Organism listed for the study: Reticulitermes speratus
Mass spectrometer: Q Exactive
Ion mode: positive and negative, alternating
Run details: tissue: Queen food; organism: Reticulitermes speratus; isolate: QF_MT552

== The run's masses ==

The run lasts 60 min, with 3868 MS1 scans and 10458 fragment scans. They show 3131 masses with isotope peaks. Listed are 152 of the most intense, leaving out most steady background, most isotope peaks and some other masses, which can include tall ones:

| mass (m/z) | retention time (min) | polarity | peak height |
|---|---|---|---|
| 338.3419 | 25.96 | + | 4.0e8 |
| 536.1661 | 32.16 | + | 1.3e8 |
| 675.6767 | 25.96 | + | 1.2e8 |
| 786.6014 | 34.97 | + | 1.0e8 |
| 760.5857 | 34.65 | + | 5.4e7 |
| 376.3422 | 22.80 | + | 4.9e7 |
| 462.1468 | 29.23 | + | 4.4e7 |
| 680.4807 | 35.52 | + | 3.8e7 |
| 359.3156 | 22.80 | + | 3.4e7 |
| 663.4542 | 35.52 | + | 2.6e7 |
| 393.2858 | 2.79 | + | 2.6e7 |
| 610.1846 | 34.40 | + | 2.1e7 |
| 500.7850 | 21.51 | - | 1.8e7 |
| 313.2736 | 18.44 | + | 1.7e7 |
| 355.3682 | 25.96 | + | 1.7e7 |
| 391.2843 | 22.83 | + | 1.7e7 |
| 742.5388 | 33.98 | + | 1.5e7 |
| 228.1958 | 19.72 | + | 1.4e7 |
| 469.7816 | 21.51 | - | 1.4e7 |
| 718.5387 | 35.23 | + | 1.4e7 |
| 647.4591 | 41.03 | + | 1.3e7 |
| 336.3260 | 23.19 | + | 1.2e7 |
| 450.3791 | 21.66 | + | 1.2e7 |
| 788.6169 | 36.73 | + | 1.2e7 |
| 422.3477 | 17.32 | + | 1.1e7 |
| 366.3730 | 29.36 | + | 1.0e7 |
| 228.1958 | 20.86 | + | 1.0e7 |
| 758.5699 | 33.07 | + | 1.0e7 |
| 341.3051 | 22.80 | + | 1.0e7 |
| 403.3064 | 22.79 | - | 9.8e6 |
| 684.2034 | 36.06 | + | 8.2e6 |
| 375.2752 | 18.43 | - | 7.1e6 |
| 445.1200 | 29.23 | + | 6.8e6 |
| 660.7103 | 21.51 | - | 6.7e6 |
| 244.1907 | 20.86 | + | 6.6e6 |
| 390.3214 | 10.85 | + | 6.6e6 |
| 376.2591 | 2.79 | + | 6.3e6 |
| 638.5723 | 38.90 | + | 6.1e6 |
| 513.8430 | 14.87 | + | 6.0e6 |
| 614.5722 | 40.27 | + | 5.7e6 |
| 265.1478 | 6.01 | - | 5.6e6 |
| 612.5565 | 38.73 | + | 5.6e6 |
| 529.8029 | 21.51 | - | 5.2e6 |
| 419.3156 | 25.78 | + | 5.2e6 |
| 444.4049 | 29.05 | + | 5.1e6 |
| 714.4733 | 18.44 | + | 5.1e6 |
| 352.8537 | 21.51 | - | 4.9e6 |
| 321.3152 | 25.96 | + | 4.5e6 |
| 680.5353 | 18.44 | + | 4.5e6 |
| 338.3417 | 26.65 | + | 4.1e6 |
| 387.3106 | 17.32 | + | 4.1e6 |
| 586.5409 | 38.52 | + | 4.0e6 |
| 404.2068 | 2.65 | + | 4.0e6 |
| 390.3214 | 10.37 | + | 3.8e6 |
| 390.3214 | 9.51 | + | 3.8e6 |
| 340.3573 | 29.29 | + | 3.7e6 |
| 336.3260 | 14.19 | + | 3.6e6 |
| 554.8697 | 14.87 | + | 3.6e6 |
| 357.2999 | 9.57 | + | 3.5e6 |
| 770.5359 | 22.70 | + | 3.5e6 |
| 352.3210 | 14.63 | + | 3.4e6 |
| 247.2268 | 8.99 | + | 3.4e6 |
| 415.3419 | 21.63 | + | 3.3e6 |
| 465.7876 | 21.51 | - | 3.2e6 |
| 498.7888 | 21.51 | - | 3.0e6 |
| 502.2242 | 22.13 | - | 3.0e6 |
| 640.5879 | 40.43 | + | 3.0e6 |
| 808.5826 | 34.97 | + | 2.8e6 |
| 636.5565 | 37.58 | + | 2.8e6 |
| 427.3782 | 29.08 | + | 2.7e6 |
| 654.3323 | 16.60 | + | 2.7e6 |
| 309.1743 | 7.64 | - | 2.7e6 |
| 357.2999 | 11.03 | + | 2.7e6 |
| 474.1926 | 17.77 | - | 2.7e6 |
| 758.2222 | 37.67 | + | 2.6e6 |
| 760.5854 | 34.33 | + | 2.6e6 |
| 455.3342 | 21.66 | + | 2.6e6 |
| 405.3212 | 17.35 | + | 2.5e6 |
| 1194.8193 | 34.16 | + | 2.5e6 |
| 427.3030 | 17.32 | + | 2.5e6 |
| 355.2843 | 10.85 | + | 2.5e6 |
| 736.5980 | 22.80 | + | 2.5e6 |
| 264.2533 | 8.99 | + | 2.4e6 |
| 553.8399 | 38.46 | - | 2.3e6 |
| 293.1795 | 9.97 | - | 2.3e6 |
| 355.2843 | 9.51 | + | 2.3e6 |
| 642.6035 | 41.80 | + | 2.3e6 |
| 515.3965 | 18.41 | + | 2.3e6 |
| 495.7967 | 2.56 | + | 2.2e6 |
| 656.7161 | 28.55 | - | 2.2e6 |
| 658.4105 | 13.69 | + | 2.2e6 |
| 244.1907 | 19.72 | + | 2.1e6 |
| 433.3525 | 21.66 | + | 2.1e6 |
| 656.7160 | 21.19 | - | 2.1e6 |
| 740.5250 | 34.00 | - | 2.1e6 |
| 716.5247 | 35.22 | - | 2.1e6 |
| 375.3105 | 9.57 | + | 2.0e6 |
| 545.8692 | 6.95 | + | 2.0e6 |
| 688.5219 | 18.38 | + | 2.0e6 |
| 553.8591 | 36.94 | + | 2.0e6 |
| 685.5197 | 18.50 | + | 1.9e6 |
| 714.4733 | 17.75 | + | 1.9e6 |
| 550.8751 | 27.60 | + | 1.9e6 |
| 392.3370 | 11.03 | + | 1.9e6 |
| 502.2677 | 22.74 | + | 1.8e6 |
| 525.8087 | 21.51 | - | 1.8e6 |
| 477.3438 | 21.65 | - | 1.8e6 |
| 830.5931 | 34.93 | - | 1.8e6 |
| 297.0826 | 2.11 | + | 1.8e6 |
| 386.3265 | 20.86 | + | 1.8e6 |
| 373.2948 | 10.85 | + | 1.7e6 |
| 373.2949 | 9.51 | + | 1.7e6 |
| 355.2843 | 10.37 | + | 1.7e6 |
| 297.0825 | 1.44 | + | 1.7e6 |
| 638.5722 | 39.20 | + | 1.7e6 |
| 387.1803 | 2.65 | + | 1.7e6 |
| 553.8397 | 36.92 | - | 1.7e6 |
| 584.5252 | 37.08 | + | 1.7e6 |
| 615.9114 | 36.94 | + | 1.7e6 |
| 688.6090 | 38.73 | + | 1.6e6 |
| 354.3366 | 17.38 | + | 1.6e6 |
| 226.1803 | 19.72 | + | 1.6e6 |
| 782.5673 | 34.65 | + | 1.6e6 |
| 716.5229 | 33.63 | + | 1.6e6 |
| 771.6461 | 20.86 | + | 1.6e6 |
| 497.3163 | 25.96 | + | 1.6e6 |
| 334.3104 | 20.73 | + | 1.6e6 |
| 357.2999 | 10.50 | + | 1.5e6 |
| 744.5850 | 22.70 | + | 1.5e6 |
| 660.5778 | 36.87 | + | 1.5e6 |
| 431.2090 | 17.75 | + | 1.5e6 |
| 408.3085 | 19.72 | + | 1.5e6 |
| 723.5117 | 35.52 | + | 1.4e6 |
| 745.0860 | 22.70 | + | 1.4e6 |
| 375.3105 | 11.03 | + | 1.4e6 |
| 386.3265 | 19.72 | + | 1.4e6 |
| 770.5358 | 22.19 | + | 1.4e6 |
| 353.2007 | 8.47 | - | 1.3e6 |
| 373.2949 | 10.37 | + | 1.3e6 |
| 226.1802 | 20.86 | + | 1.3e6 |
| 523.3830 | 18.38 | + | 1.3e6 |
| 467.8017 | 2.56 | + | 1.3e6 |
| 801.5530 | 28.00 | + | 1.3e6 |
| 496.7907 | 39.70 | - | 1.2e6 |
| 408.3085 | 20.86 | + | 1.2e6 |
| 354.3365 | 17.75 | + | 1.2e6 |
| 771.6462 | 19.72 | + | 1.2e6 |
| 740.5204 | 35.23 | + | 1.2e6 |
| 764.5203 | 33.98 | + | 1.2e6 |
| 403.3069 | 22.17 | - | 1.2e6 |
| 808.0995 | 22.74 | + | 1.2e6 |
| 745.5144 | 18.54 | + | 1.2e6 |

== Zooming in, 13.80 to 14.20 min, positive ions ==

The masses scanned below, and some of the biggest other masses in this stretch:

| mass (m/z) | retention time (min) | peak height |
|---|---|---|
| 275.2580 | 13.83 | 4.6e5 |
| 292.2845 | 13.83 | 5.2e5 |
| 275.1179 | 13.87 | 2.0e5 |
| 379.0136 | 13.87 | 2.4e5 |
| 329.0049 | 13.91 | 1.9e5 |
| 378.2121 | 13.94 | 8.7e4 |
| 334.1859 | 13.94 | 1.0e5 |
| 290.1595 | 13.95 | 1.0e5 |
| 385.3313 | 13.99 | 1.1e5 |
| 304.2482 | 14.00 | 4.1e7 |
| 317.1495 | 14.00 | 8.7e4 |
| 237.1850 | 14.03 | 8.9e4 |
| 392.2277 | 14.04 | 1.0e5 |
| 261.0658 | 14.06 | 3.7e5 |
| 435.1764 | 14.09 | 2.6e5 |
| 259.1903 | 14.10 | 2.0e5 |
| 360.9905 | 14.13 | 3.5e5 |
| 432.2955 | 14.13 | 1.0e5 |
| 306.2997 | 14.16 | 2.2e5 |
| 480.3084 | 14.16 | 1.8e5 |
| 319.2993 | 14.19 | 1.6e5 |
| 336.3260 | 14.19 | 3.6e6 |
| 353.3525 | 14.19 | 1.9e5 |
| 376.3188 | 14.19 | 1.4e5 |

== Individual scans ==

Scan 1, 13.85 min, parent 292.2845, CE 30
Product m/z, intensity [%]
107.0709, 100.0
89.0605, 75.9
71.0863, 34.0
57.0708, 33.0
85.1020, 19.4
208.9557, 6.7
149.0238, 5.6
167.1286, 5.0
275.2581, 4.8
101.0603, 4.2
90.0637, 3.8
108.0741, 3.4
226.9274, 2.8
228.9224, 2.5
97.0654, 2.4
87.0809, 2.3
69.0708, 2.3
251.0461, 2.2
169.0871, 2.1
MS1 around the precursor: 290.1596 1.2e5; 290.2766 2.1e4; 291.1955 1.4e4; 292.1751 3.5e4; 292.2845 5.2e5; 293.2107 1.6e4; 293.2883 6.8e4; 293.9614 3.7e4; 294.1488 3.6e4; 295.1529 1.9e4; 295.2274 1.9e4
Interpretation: Likely formula C16H34O3 ([M+NH4]+, ion C16H38NO3+). Likely class: Organooxygen compounds.
Fragment ions:
57.0708 = C4H9+
71.0863 = C5H11+
85.1020 = C6H13+
101.0603 = C5H9O2+
107.0709 = C4H11O3+
275.2581 = C16H35O3+ loss of NH3
Structure candidates for C16H34O3 [M+NH4]+, most likely first:
2-(2-dodecoxyethoxy)ethanol, CCCCCCCCCCCCOCCOCCO: 48%
not listed: 52%

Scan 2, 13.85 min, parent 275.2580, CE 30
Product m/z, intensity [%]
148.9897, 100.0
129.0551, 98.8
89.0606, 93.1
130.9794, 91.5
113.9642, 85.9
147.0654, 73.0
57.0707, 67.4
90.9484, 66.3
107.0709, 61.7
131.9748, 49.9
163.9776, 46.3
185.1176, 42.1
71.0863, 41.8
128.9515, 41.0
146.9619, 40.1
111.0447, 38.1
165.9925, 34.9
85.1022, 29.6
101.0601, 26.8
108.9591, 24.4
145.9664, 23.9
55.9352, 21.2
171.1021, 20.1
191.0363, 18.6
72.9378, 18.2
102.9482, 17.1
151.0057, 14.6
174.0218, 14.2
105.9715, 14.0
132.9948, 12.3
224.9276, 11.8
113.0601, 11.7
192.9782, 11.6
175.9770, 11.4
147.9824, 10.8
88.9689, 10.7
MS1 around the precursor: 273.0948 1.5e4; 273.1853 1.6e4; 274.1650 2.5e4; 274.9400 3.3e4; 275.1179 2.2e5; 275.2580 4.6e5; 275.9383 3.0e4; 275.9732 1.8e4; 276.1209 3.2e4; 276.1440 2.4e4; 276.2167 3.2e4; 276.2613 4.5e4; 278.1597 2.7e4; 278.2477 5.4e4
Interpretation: Comes out with scan 1, and the two masses fit one molecule, C16H34O3, as [M+NH4]+ there and [M+H]+ here. That would make the ion C16H35O3+.

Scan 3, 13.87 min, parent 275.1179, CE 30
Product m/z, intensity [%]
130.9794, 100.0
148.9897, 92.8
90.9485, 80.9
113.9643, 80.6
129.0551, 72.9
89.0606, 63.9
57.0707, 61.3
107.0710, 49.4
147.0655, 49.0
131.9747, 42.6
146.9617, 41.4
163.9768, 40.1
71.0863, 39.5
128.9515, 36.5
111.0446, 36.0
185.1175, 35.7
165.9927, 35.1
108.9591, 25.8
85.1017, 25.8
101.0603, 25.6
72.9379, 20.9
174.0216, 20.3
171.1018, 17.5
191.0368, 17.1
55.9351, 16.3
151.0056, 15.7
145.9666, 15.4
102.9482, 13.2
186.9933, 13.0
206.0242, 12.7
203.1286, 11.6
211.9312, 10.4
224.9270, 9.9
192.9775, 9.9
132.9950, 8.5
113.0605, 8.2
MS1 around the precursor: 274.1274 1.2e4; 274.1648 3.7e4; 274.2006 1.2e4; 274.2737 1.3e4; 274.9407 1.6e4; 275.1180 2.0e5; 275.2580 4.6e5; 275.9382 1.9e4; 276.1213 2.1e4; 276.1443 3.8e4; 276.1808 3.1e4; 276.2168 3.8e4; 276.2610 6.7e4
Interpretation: Reads as iron adduct ion (FeC11H25NO3+). The spectrum may be mixed.

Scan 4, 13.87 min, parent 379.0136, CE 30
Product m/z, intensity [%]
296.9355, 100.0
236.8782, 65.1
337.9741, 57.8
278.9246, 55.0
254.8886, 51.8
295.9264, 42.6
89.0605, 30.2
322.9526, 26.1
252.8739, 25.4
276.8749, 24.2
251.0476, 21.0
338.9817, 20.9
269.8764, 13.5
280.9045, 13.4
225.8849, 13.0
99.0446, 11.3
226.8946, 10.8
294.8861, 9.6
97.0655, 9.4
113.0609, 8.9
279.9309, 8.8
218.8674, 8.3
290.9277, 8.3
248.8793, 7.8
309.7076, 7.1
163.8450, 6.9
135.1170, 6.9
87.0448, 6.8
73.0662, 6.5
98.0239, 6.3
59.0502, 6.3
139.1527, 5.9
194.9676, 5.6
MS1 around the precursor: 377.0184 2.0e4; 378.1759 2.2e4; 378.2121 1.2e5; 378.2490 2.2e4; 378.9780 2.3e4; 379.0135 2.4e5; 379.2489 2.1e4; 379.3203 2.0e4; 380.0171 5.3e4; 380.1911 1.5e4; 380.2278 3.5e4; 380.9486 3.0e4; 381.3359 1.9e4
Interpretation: Likely inorganic or metal-containing ion.

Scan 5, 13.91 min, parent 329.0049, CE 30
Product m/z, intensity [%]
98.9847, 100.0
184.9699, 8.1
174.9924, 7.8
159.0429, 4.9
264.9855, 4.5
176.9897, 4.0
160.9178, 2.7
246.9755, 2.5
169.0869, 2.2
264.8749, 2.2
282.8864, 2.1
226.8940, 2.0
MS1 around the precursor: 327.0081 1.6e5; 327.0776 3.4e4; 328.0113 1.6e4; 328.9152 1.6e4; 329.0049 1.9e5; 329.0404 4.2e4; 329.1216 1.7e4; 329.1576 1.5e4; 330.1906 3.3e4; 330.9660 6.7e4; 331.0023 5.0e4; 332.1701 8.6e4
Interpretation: Likely inorganic or metal-containing ion. A better scan would help confirm this.

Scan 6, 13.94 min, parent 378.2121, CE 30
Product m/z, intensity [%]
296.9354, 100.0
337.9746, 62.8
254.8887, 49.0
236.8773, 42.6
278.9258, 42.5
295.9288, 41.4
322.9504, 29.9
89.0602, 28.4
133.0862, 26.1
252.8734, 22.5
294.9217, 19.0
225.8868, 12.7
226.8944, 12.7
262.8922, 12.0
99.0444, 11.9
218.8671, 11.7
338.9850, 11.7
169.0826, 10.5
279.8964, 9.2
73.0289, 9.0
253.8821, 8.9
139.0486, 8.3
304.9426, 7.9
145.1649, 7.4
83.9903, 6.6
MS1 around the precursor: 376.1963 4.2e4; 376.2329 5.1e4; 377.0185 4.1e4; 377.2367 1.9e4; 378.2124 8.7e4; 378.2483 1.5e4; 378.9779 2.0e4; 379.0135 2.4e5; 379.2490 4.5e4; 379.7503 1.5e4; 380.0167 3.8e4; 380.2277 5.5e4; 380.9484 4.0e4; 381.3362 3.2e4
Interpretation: Formula: undetermined. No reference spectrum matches.

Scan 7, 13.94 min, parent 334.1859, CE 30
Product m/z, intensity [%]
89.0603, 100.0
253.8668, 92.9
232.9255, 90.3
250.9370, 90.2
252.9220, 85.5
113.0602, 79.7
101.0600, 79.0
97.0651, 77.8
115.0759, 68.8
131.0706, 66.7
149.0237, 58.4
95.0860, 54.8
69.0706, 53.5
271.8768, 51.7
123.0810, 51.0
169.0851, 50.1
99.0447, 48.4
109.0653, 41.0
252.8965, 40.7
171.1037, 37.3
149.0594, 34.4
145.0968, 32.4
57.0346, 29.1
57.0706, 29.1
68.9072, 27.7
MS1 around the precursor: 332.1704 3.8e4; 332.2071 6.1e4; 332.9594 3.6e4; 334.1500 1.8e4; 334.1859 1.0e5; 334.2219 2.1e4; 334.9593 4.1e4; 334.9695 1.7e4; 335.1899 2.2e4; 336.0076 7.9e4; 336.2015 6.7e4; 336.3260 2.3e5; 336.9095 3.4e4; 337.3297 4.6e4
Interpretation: Best ion formula, uncertain: C15H28NO7+. The call may need more than this one scan.
Fragment ions:
57.0346 = C3H5O+
57.0706 = C4H9+
69.0706 = C5H9+
89.0603 = C4H9O2+
95.0860 = C7H11+
97.0651 = C6H9O+
99.0447 = C5H7O2+
101.0600 = C5H9O2+
109.0653 = C7H9O+
113.0602 = C6H9O2+
115.0759 = C6H11O2+
123.0810 = C8H11O+
131.0706 = C6H11O3+
149.0237 = C8H5O3+
149.0594 = C9H9O2+

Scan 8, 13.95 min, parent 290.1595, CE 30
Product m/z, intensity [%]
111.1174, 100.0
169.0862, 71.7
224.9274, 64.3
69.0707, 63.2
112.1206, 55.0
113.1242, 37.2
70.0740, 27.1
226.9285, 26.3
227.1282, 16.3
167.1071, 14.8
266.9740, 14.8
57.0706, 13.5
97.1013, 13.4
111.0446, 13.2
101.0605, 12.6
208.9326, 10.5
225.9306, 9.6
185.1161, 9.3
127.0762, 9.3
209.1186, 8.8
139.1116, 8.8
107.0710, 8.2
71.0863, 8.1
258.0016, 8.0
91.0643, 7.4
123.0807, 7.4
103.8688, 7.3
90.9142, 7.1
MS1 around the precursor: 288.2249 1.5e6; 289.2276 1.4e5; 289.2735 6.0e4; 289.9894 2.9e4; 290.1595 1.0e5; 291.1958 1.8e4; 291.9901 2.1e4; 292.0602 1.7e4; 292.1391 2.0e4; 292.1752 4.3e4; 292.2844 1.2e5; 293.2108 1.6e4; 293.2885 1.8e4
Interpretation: Best ion formula, uncertain: C13H24NO6+.
Fragment ions:
57.0706 = C4H9+
69.0707 = C5H9+
71.0863 = C5H11+
97.1013 = C7H13+
101.0605 = C5H9O2+
107.0710 = C4H11O3+
111.0446 = C6H7O2+
111.1174 = C8H15+
123.0807 = C8H11O+
127.0762 = C7H11O2+
139.1116 = C9H15O+
167.1071 = C10H15O2+
169.0862 = C9H13O3+
209.1186 = C12H17O3+
227.1282 = C12H19O4+ loss of CH5NO2

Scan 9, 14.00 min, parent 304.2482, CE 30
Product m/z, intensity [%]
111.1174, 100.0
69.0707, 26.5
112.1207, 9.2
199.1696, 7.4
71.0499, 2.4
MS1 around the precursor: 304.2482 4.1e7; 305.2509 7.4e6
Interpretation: Likely 2,2,4-Trimethyl-1,3-pentadienol diisobutyrate, CC(C)C(=O)OCC(C)(C)C(OC(=O)C(C)C)C(C)C (C16H30O4, [M+NH4]+). Likely class: Carboxylic acids and derivatives.
Fragment ions:
69.0707 = C5H9+
111.1174 = C8H15+
199.1696 = C12H23O2+
Structure candidates for C16H30O4 [M+NH4]+, most likely first:
2,2,4-Trimethyl-1,3-pentadienol diisobutyrate, CC(C)C(=O)OCC(C)(C)C(OC(=O)C(C)C)C(C)C: 87%
(3-butanoyloxy-2,2,4-trimethylpentyl) butanoate, CCCC(=O)OCC(C)(C)C(OC(=O)CCC)C(C)C: 4%
not listed: 9%

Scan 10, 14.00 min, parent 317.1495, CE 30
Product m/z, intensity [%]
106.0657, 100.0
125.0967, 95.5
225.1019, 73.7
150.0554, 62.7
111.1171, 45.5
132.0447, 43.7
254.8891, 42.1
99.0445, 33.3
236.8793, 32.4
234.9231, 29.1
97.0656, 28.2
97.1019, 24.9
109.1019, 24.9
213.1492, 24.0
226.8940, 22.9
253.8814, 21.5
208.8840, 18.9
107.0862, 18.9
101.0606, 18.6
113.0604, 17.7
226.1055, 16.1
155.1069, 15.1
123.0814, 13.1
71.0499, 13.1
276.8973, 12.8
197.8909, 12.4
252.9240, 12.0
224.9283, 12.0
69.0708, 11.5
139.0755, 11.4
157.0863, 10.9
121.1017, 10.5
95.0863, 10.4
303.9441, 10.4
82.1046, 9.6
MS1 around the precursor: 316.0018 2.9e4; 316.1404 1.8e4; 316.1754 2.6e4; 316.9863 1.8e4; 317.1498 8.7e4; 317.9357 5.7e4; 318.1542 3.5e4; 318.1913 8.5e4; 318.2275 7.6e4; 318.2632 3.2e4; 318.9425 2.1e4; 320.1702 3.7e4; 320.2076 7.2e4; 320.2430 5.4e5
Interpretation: Formula: undetermined. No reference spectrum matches.

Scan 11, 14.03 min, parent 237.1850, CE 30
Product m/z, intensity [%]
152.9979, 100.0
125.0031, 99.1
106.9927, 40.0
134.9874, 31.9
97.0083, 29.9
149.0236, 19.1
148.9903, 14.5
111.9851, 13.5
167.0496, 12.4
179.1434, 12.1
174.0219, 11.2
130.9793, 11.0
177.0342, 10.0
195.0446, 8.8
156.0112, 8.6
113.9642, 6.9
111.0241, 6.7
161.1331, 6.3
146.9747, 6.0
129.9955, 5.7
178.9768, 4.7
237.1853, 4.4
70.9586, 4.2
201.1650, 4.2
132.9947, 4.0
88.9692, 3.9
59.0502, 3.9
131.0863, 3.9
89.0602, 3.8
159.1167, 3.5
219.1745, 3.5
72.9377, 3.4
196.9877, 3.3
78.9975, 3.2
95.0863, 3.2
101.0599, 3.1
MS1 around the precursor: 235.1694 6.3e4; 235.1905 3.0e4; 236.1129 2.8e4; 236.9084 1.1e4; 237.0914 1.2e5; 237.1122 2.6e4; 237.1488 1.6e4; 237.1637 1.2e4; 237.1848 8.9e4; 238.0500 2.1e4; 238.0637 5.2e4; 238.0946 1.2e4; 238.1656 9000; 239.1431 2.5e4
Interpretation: Best ion formula, uncertain: C15H25O2+. The call may need more than this one scan. Much of the strong signal is not assigned to this ion. The spectrum may be mixed.

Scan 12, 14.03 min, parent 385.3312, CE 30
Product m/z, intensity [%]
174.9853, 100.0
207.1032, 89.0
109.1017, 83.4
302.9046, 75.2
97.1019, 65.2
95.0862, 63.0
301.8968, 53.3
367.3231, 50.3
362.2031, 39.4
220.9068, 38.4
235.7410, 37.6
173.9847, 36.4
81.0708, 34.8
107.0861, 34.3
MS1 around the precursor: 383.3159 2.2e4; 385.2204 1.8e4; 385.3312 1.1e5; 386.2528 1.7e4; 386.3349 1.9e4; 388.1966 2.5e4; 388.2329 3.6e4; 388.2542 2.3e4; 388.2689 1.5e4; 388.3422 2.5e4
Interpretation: Best ion formula, uncertain: C23H45O4+.

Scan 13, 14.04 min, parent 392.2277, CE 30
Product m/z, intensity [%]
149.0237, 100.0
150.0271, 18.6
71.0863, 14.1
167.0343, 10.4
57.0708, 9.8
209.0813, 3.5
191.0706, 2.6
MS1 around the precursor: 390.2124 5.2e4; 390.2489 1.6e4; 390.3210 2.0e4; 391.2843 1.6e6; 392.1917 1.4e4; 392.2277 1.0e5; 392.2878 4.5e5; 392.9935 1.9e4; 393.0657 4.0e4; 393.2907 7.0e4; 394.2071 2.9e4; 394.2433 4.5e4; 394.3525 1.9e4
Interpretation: Best ion formula, uncertain: C18H34NO8+. The call may need more than this one scan. The spectrum may be mixed.
Fragment ions:
57.0708 = C4H9+
71.0863 = C5H11+
149.0237 = C8H5O3+
167.0343 = C8H7O4+

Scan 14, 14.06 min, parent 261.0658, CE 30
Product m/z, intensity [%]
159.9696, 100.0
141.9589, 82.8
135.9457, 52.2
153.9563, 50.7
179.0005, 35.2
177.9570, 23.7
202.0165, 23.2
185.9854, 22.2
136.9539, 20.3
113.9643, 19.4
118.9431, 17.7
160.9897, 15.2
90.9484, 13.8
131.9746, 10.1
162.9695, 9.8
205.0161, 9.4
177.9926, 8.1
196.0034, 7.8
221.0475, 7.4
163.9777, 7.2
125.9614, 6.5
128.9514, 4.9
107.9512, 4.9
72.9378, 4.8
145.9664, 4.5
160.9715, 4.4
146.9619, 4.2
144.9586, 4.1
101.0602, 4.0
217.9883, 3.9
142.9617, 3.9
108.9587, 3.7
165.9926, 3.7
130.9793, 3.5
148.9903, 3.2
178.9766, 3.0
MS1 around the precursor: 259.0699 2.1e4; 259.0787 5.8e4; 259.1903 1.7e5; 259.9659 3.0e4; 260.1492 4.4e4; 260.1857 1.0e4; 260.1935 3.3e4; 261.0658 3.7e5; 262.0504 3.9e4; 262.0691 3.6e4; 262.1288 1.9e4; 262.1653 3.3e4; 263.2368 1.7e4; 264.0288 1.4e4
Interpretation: Reads as iron adduct ion (FeC9H19NO4+).

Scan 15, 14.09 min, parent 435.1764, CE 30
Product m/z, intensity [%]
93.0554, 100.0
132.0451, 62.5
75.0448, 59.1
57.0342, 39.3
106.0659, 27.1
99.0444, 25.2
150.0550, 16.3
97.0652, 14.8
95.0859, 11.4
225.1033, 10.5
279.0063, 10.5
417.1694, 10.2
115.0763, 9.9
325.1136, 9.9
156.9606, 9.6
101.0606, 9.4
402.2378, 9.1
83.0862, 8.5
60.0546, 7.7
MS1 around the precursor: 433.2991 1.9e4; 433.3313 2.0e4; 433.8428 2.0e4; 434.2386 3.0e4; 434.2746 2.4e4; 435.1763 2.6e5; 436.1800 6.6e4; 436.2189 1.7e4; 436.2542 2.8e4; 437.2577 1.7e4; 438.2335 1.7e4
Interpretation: Best ion formula, uncertain: C21H27N2O8+.
Fragment ions:
57.0342 = C3H5O+
75.0448 = C3H7O2+
83.0862 = C6H11+
93.0554 = C3H9O3+
95.0859 = C7H11+
97.0652 = C6H9O+
99.0444 = C5H7O2+
101.0606 = C5H9O2+
106.0659 = C7H8N+
115.0763 = C6H11O2+
132.0451 = C8H6NO+
150.0550 = C8H8NO2+
225.1033 = C14H13N2O+
Structure candidates for C21H26N2O8 [M+H]+, most likely first:
O=C(Nc1ccc(Cc2ccc(NC(=O)OCC(O)CO)cc2)cc1)OCC(O)CO (in silico): 18%
not listed: 82%

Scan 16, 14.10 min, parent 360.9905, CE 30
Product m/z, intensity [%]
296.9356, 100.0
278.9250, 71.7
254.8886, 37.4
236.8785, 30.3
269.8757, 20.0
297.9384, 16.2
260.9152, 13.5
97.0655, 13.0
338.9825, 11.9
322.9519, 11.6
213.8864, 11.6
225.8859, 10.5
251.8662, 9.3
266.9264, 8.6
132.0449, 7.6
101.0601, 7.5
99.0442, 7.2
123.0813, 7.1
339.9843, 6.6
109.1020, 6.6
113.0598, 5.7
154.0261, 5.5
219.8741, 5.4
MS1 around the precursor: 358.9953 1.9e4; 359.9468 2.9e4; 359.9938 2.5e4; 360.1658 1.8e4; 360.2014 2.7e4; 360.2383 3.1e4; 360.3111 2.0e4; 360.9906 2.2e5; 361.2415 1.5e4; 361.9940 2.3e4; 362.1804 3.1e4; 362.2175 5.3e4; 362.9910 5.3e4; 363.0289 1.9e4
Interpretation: Likely inorganic or metal-containing ion.

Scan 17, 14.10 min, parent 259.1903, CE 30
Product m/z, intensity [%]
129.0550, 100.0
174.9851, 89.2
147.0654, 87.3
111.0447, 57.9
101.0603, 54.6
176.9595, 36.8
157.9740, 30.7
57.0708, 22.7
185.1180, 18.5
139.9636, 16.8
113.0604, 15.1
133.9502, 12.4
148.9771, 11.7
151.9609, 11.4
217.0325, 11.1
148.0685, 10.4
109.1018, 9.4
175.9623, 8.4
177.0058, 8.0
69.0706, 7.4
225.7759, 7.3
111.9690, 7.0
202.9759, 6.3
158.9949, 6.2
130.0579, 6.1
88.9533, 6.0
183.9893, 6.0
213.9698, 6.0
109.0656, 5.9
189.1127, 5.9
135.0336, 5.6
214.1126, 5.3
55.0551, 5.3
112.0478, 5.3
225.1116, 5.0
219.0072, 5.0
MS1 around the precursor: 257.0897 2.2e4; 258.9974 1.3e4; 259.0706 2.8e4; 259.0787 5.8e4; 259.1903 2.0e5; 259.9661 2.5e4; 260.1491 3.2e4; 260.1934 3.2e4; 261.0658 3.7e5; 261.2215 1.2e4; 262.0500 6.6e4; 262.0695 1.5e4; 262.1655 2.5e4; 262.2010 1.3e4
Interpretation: Likely formula C14H26O4 ([M+H]+, ion C14H27O4+). Likely class: Fatty Acyls.
Fragment ions:
55.0551 = C4H7+
57.0708 = C4H9+
69.0706 = C5H9+
101.0603 = C5H9O2+
109.0656 = C7H9O+
109.1018 = C8H13+
111.0447 = C6H7O2+
113.0604 = C6H9O2+
129.0550 = C6H9O3+
147.0654 = C6H11O4+
185.1180 = C10H17O3+ loss of C4H10O
189.1127 = C9H17O4+ loss of C5H10

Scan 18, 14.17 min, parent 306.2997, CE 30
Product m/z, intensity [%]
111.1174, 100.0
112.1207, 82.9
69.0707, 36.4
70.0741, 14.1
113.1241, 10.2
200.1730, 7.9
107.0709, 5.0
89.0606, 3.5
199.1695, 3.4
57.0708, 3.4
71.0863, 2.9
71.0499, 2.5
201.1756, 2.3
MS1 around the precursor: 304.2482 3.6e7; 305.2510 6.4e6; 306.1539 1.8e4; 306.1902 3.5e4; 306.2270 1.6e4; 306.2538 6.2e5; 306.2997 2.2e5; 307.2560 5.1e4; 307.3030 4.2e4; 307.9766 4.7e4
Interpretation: Formula: undetermined. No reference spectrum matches. The spectrum may be mixed.

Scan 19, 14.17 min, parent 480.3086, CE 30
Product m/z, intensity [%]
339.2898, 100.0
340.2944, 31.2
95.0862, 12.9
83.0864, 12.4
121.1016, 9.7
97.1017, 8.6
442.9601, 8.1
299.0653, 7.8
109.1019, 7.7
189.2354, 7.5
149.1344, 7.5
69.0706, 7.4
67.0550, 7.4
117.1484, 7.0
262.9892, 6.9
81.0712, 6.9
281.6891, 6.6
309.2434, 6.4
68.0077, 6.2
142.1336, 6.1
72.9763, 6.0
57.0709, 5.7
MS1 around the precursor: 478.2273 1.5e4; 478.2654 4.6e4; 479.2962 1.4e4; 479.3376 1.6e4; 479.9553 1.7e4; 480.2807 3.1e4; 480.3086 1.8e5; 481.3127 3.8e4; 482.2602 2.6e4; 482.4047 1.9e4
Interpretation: Fragments are those of a lysophosphatidylethanolamine. Mass fits LPE 18:1, C23H46NO7P, as [M+H]+. The chain is known only by its carbons and double bonds.
Fragment ions:
57.0709 = C4H9+
67.0550 = C5H7+
69.0706 = C5H9+
83.0864 = C6H11+
95.0862 = C7H11+
97.1017 = C7H13+
109.1019 = C8H13+
121.1016 = C9H13+
309.2434 = C19H33O3+
339.2898 = C21H39O3+

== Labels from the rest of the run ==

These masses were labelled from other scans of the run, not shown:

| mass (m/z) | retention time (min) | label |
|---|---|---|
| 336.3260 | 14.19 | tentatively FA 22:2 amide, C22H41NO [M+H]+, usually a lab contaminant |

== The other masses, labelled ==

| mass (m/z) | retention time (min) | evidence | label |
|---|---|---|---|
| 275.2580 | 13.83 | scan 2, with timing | probably [M+H]+ of the molecule that gives 292.2845 (C16H34O3), in a PEG-type series, so probably a contaminant |
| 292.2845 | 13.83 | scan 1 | probably C16H34O3 [M+NH4]+, in a PEG-type series, so probably a contaminant |
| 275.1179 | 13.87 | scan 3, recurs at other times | probably an iron adduct ion (perhaps background, or a peak's tail) |
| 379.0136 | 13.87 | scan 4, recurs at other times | probably an inorganic or metal-containing ion (perhaps background, or a peak's tail) |
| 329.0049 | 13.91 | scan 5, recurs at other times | probably an inorganic or metal-containing ion (perhaps background, or a peak's tail) |
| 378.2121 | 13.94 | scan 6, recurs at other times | no label (perhaps background, or a peak's tail) |
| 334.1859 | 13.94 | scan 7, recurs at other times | tentatively C15H28NO7+ (perhaps background, or a peak's tail) |
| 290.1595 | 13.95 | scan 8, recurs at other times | tentatively C13H24NO6+ (perhaps background, or a peak's tail) |
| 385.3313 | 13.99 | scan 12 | tentatively C23H45O4+ |
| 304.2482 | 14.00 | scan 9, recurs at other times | likely 2,2,4-Trimethyl-1,3-pentadienol diisobutyrate, C16H30O4 [M+NH4]+, usually a lab contaminant (perhaps background, or a peak's tail) |
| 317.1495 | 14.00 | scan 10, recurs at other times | no label (perhaps background, or a peak's tail) |
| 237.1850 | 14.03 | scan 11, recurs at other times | tentatively C15H25O2+ (the spectrum may be mixed) (perhaps background, or a peak's tail) |
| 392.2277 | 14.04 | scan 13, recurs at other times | tentatively C18H34NO8+ (the spectrum may be mixed) (perhaps background, or a peak's tail) |
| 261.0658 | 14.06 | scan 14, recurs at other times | probably an iron adduct ion (perhaps background, or a peak's tail) |
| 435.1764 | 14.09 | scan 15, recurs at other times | tentatively C21H27N2O8+ (perhaps background, or a peak's tail) |
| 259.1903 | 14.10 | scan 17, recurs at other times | probably C14H26O4 [M+H]+ (perhaps background, or a peak's tail) |
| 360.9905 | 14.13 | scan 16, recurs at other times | probably an inorganic or metal-containing ion (perhaps background, or a peak's tail) |
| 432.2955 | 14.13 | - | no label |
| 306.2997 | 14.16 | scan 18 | no label |
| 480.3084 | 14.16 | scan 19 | LPE 18:1, C23H46NO7P [M+H]+ |
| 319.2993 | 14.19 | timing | probably [M+H-NH3]+ of the molecule that gives 336.3260 (tentatively FA 22:2 amide), usually a lab contaminant |
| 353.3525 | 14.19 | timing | probably [M+NH4]+ of the molecule that gives 336.3260 (tentatively FA 22:2 amide), usually a lab contaminant |
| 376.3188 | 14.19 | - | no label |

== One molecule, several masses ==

- At 13.83 min, 2 masses probably come from one molecule, C16H34O3, in a PEG-type series, so probably a contaminant: 292.2845 [M+NH4]+ and 275.2580 [M+H]+.
- At 14.19 min, 3 masses probably come from one molecule, tentatively FA 22:2 amide (C22H41NO), usually a lab contaminant: 336.3260 [M+H]+, 353.3525 [M+NH4]+ and 319.2993 [M+H-NH3]+.